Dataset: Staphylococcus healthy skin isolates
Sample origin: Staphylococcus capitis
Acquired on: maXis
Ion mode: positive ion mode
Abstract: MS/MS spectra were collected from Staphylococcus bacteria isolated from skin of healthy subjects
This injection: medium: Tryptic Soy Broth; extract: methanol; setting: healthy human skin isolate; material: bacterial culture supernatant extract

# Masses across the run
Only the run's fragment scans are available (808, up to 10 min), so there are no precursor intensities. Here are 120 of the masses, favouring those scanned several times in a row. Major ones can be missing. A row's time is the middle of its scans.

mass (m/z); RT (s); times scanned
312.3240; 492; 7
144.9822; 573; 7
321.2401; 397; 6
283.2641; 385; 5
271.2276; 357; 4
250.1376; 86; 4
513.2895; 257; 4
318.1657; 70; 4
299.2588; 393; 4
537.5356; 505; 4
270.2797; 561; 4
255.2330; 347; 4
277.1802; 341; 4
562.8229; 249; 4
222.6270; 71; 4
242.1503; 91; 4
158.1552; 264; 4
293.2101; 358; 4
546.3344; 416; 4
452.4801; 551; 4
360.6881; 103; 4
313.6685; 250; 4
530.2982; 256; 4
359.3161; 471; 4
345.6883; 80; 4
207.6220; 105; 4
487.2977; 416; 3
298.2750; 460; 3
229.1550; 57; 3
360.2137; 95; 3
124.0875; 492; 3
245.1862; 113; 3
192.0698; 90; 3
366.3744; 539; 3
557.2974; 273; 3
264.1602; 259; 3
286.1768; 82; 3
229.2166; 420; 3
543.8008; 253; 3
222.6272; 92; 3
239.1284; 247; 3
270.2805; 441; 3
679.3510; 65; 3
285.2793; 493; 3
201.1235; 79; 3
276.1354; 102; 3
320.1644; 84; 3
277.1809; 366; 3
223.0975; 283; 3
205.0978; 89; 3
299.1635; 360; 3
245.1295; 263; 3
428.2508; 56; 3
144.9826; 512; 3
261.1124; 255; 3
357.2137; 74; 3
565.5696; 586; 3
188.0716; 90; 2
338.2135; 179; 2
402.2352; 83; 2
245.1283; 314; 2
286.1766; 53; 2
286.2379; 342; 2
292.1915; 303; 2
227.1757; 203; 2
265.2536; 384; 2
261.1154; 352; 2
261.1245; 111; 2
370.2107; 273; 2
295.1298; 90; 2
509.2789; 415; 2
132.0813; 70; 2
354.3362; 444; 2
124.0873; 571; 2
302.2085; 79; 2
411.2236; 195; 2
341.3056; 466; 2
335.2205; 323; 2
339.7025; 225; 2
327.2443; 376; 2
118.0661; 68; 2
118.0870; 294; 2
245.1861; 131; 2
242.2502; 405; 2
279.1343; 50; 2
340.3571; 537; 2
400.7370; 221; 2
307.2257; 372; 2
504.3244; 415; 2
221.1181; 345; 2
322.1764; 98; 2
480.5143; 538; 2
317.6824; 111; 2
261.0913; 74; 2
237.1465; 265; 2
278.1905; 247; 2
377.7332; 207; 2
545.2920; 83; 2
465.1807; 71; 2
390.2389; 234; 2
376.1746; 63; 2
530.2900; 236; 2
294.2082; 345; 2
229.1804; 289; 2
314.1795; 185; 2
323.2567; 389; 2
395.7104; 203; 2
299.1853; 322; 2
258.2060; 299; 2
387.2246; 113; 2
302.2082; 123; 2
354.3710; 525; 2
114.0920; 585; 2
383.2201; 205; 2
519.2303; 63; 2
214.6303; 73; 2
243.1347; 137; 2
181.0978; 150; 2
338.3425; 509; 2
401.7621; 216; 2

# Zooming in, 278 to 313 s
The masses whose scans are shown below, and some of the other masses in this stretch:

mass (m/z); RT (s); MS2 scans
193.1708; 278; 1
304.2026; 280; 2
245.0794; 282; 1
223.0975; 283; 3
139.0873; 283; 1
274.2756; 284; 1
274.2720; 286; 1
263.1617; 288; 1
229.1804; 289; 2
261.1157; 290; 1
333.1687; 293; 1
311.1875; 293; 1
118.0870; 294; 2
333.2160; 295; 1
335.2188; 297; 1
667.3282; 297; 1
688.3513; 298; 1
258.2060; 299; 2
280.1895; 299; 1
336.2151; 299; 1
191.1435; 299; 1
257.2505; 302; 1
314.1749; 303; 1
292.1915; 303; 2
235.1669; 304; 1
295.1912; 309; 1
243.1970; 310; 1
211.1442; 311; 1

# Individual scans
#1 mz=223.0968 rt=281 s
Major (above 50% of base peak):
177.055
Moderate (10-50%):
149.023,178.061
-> Diethyl phthalate, CCOC(=O)c1ccccc1C(=O)OCC; C12H14O4, [M+H]+. No standard was run.
Possible structures for C12H14O4 [M+H]+ (probability): Diethyl phthalate, CCOC(=O)c1ccccc1C(=O)OCC: 0.95; something else: 0.05
Peaks: 177.055: C10H9O3+ loss of C2H6O; 149.023: C8H5O3+ loss of C4H10O

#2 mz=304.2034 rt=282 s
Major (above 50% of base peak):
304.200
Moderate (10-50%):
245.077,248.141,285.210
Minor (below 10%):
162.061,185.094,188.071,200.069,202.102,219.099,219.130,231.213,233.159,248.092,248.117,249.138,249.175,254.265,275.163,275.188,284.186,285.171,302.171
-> Best ion formula, uncertain: C17H26N3O2+. This scan alone may not settle the call.

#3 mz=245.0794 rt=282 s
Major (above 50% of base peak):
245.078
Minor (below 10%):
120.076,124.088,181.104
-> Comes out with scan 1, and together they fit one molecule, C12H14O4, as [M+H]+ there and [M+Na]+ here. The ion is then C12H14NaO4+.

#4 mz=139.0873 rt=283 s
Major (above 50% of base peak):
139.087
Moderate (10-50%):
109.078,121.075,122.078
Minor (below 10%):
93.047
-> Composition C7H11N2O+; not identified further. This scan alone may not settle the call.

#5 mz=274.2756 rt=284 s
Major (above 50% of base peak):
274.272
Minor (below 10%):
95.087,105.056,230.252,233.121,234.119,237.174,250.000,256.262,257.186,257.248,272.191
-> Best ion formula, uncertain: C16H36NO2+. This scan alone may not settle the call.

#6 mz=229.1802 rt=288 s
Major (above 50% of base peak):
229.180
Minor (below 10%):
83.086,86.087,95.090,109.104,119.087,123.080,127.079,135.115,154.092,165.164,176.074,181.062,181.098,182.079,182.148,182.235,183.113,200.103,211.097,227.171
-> Best ion formula, uncertain: C13H25O3+. This scan alone may not settle the call.

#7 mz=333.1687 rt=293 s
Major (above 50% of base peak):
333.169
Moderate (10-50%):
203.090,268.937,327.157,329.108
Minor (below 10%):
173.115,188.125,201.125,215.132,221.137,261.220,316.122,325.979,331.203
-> Best ion formula, uncertain: C17H26NaO5+. This ion alone may not settle the call.

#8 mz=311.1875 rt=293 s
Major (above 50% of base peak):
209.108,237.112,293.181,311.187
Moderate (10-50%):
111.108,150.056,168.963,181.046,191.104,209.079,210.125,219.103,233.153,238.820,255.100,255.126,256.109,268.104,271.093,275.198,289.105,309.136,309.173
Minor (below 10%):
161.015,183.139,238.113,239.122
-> Best ion formula, uncertain: C17H27O5+. This scan alone may not settle the call. Some main peaks are unassigned, so the spectrum may be mixed.

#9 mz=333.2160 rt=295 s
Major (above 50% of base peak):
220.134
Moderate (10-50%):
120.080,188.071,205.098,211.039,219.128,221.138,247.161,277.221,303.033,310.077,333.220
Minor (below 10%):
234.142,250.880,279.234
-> Ion C19H29N2O3+, likely [M+H]+ of C19H28N2O3; structure open. This scan alone may not settle the call.
Peaks: 333.220: C19H29N2O3+ (precursor); 220.134: C13H18NO2+; 205.098: C11H13N2O2+; 188.071: C11H10NO2+; 120.080: C8H10N+

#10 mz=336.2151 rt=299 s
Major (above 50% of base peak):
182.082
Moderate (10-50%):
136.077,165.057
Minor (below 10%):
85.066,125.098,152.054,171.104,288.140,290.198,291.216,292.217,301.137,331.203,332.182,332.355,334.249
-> Tentatively C10:0 N-Acyl Tyrosine, CCCCCCCCCC(=O)NC(Cc1ccc(O)cc1)C(=O)O (C19H29NO4, [M+H]+). Likely class: Carboxylic acids and derivatives.
Possible structures for C19H29NO4 [M+H]+ (probability): C10:0 N-Acyl Tyrosine, CCCCCCCCCC(=O)NC(Cc1ccc(O)cc1)C(=O)O: 0.60; something else: 0.40
Peaks: 182.082: C9H12NO3+; 136.077: C8H10NO+; 85.066: C5H9O+

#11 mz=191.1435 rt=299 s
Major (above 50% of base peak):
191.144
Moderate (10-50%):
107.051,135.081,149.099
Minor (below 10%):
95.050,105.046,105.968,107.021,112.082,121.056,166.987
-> Composition C13H19O+; not identified further. This scan alone may not settle the call.
Peaks: 191.144: C13H19O+ (precursor); 135.081: C9H11O+ loss of C4H8; 107.051: C7H7O+ loss of C6H12; 95.050: C6H7O+ loss of C7H12

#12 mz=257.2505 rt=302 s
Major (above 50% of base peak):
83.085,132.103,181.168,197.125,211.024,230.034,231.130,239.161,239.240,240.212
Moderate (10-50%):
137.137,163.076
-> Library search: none. Formula: undetermined. Losses from the precursor: H2O to 239.240.

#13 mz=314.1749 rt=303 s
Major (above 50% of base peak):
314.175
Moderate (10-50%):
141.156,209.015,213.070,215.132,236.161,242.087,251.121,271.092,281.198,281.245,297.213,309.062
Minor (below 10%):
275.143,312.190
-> Best ion formula, uncertain: C17H25NNaO3+. This ion alone may not settle the call.

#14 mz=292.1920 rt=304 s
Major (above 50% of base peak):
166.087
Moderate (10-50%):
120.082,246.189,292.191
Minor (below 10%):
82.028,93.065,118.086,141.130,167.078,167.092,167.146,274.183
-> Tentatively Phe-C8:0, CCCCCCCC(=O)NC(Cc1ccccc1)C(=O)O (C17H25NO3, [M+H]+). Likely class: Carboxylic acids and derivatives.
Possible structures for C17H25NO3 [M+H]+ (probability): Phe-C8:0, CCCCCCCC(=O)NC(Cc1ccccc1)C(=O)O: 0.53; something else: 0.47
Peaks: 292.191: C17H26NO3+ (precursor); 274.183: C17H24NO2+ loss of H2O; 166.087: C9H12NO2+; 120.082: C8H10N+; 118.086: C5H12NO2+; 82.028: C4H4NO+

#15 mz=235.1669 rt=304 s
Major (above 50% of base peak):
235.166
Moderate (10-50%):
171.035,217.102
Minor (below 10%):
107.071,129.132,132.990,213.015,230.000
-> Best ion formula, uncertain: C15H23O2+. This scan alone may not settle the call.

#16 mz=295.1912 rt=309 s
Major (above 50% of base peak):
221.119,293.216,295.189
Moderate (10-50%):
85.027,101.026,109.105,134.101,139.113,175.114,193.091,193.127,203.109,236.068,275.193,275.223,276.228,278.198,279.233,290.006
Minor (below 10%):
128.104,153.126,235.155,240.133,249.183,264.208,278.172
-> Best ion formula, uncertain: C17H27O4+. Some main peaks are unassigned, so the spectrum may be mixed.

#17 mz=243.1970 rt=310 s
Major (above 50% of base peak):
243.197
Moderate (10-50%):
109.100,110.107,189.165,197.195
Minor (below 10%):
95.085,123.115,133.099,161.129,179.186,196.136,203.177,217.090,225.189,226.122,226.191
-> Best ion formula, uncertain: C14H27O3+. This scan alone may not settle the call.

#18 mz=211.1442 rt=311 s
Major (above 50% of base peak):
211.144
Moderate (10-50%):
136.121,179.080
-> Best ion formula, uncertain: C11H19N2O2+. This scan alone may not settle the call.

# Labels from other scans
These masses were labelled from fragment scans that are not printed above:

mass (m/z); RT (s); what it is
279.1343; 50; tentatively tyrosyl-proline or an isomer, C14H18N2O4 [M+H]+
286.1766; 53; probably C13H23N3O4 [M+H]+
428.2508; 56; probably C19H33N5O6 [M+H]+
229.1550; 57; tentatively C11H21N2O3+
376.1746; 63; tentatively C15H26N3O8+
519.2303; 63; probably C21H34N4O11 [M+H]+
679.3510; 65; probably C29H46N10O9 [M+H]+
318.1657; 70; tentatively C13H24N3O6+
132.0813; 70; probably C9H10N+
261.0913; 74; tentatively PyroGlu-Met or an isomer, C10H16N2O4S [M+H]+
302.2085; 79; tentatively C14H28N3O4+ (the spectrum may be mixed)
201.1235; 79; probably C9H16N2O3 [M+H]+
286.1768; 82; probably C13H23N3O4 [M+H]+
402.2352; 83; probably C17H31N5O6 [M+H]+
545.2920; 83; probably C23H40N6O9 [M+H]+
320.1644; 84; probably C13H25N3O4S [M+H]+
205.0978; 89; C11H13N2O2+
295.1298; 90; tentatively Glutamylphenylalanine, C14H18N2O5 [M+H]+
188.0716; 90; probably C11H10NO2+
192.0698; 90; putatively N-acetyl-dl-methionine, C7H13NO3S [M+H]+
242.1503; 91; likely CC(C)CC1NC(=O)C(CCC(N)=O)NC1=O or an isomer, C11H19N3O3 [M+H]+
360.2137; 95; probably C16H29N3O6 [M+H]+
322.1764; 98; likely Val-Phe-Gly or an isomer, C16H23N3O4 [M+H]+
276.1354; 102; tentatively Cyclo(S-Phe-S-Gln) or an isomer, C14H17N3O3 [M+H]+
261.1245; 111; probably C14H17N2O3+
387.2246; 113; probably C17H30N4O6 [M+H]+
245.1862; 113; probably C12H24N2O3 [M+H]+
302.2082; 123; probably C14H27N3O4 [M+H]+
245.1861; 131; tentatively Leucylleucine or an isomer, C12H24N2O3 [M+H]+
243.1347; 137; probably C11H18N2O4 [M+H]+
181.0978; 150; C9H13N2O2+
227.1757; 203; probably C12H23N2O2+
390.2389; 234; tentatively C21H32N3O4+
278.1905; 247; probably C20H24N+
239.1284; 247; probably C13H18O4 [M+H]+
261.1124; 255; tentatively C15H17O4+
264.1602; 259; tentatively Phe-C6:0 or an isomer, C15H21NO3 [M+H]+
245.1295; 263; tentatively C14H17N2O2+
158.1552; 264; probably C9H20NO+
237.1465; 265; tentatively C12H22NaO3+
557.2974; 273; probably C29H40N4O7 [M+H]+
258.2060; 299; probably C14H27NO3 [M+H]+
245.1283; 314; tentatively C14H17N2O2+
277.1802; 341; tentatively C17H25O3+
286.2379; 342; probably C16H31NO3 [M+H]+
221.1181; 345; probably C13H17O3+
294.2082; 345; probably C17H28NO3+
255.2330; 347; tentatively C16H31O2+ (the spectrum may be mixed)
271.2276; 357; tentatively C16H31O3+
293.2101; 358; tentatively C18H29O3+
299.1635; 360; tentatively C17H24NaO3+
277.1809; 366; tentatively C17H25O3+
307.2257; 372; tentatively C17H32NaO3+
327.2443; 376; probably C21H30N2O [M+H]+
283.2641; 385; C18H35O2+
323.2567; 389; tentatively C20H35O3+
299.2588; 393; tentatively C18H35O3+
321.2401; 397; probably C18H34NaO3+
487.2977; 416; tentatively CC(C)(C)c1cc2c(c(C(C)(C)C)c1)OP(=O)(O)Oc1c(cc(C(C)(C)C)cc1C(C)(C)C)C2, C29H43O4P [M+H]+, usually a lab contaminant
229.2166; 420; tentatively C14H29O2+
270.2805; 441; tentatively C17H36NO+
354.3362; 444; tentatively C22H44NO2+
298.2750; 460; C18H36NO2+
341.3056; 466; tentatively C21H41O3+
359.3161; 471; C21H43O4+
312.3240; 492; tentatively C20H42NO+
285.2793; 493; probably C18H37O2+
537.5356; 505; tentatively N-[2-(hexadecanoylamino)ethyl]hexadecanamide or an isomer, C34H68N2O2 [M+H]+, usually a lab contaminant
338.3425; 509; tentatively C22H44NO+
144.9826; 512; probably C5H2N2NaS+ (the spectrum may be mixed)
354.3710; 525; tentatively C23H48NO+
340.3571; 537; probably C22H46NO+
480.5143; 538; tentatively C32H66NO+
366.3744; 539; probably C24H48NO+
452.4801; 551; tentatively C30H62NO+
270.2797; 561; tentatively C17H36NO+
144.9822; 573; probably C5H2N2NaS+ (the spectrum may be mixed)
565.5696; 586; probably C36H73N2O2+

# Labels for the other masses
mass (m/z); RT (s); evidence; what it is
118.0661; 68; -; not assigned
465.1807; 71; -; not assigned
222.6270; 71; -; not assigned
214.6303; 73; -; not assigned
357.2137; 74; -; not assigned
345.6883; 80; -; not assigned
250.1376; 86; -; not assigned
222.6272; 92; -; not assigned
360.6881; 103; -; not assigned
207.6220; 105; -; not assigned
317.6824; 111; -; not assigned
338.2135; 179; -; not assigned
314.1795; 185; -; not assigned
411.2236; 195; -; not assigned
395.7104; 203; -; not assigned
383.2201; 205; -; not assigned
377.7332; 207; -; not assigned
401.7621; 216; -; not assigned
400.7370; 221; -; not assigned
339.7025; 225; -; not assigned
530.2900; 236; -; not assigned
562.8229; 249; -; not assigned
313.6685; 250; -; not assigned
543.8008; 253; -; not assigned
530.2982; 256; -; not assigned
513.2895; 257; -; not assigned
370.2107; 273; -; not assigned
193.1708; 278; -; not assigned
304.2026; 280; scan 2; tentatively C17H26N3O2+
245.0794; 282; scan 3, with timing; probably [M+Na]+ of the molecule that gives 223.0975 (Diethyl phthalate), usually a lab contaminant
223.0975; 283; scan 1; Diethyl phthalate, C12H14O4 [M+H]+, usually a lab contaminant
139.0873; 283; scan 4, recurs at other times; probably C7H11N2O+ (perhaps background, or a peak's tail)
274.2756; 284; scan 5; tentatively C16H36NO2+
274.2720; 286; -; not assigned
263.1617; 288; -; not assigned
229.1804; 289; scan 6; tentatively C13H25O3+
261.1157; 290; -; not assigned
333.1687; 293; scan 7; tentatively C17H26NaO5+
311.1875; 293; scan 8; tentatively C17H27O5+ (the spectrum may be mixed)
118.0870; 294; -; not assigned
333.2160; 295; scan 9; probably C19H28N2O3 [M+H]+
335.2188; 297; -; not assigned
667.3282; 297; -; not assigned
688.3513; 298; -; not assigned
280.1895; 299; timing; probably [M+Na]+ of the molecule that gives 258.2060 (C14H27NO3)
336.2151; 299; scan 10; tentatively C10:0 N-Acyl Tyrosine, C19H29NO4 [M+H]+
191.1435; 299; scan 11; probably C13H19O+
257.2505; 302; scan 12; not assigned
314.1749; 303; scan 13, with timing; probably [M+Na]+ of the molecule that gives 292.1915 (tentatively Phe-C8:0)
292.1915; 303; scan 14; tentatively Phe-C8:0, C17H25NO3 [M+H]+
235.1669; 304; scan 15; tentatively C15H23O2+
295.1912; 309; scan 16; tentatively C17H27O4+ (the spectrum may be mixed)
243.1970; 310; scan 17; tentatively C14H27O3+
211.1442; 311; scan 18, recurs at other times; tentatively C11H19N2O2+ (perhaps background, or a peak's tail)
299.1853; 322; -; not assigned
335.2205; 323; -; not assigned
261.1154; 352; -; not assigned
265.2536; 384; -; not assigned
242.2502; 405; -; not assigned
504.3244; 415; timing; probably [M+NH4]+ of the molecule that gives 487.2977 (C29H43O4P), usually a lab contaminant
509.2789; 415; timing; probably [M+Na]+ of the molecule that gives 487.2977 (C29H43O4P), usually a lab contaminant
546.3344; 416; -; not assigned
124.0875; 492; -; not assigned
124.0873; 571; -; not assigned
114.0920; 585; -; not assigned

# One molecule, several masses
- At 283 s, 2 masses probably come from one molecule, Diethyl phthalate (C12H14O4), usually a lab contaminant: 223.0975 [M+H]+ and 245.0794 [M+Na]+.
- At 299 s, 2 masses probably come from one molecule, C14H27NO3: 258.2060 [M+H]+ and 280.1895 [M+Na]+.
- At 303 s, 2 masses probably come from one molecule, tentatively Phe-C8:0 (C17H25NO3): 292.1915 [M+H]+ and 314.1749 [M+Na]+.
- At 416 s, 3 masses probably come from one molecule, tentatively CC(C)(C)c1cc2c(c(C(C)(C)C)c1)OP(=O)(O)Oc1c(cc(C(C)(C)C)cc1C(C)(C)C)C2 (C29H43O4P), usually a lab contaminant: 487.2977 [M+H]+, 509.2789 [M+Na]+ and 504.3244 [M+NH4]+.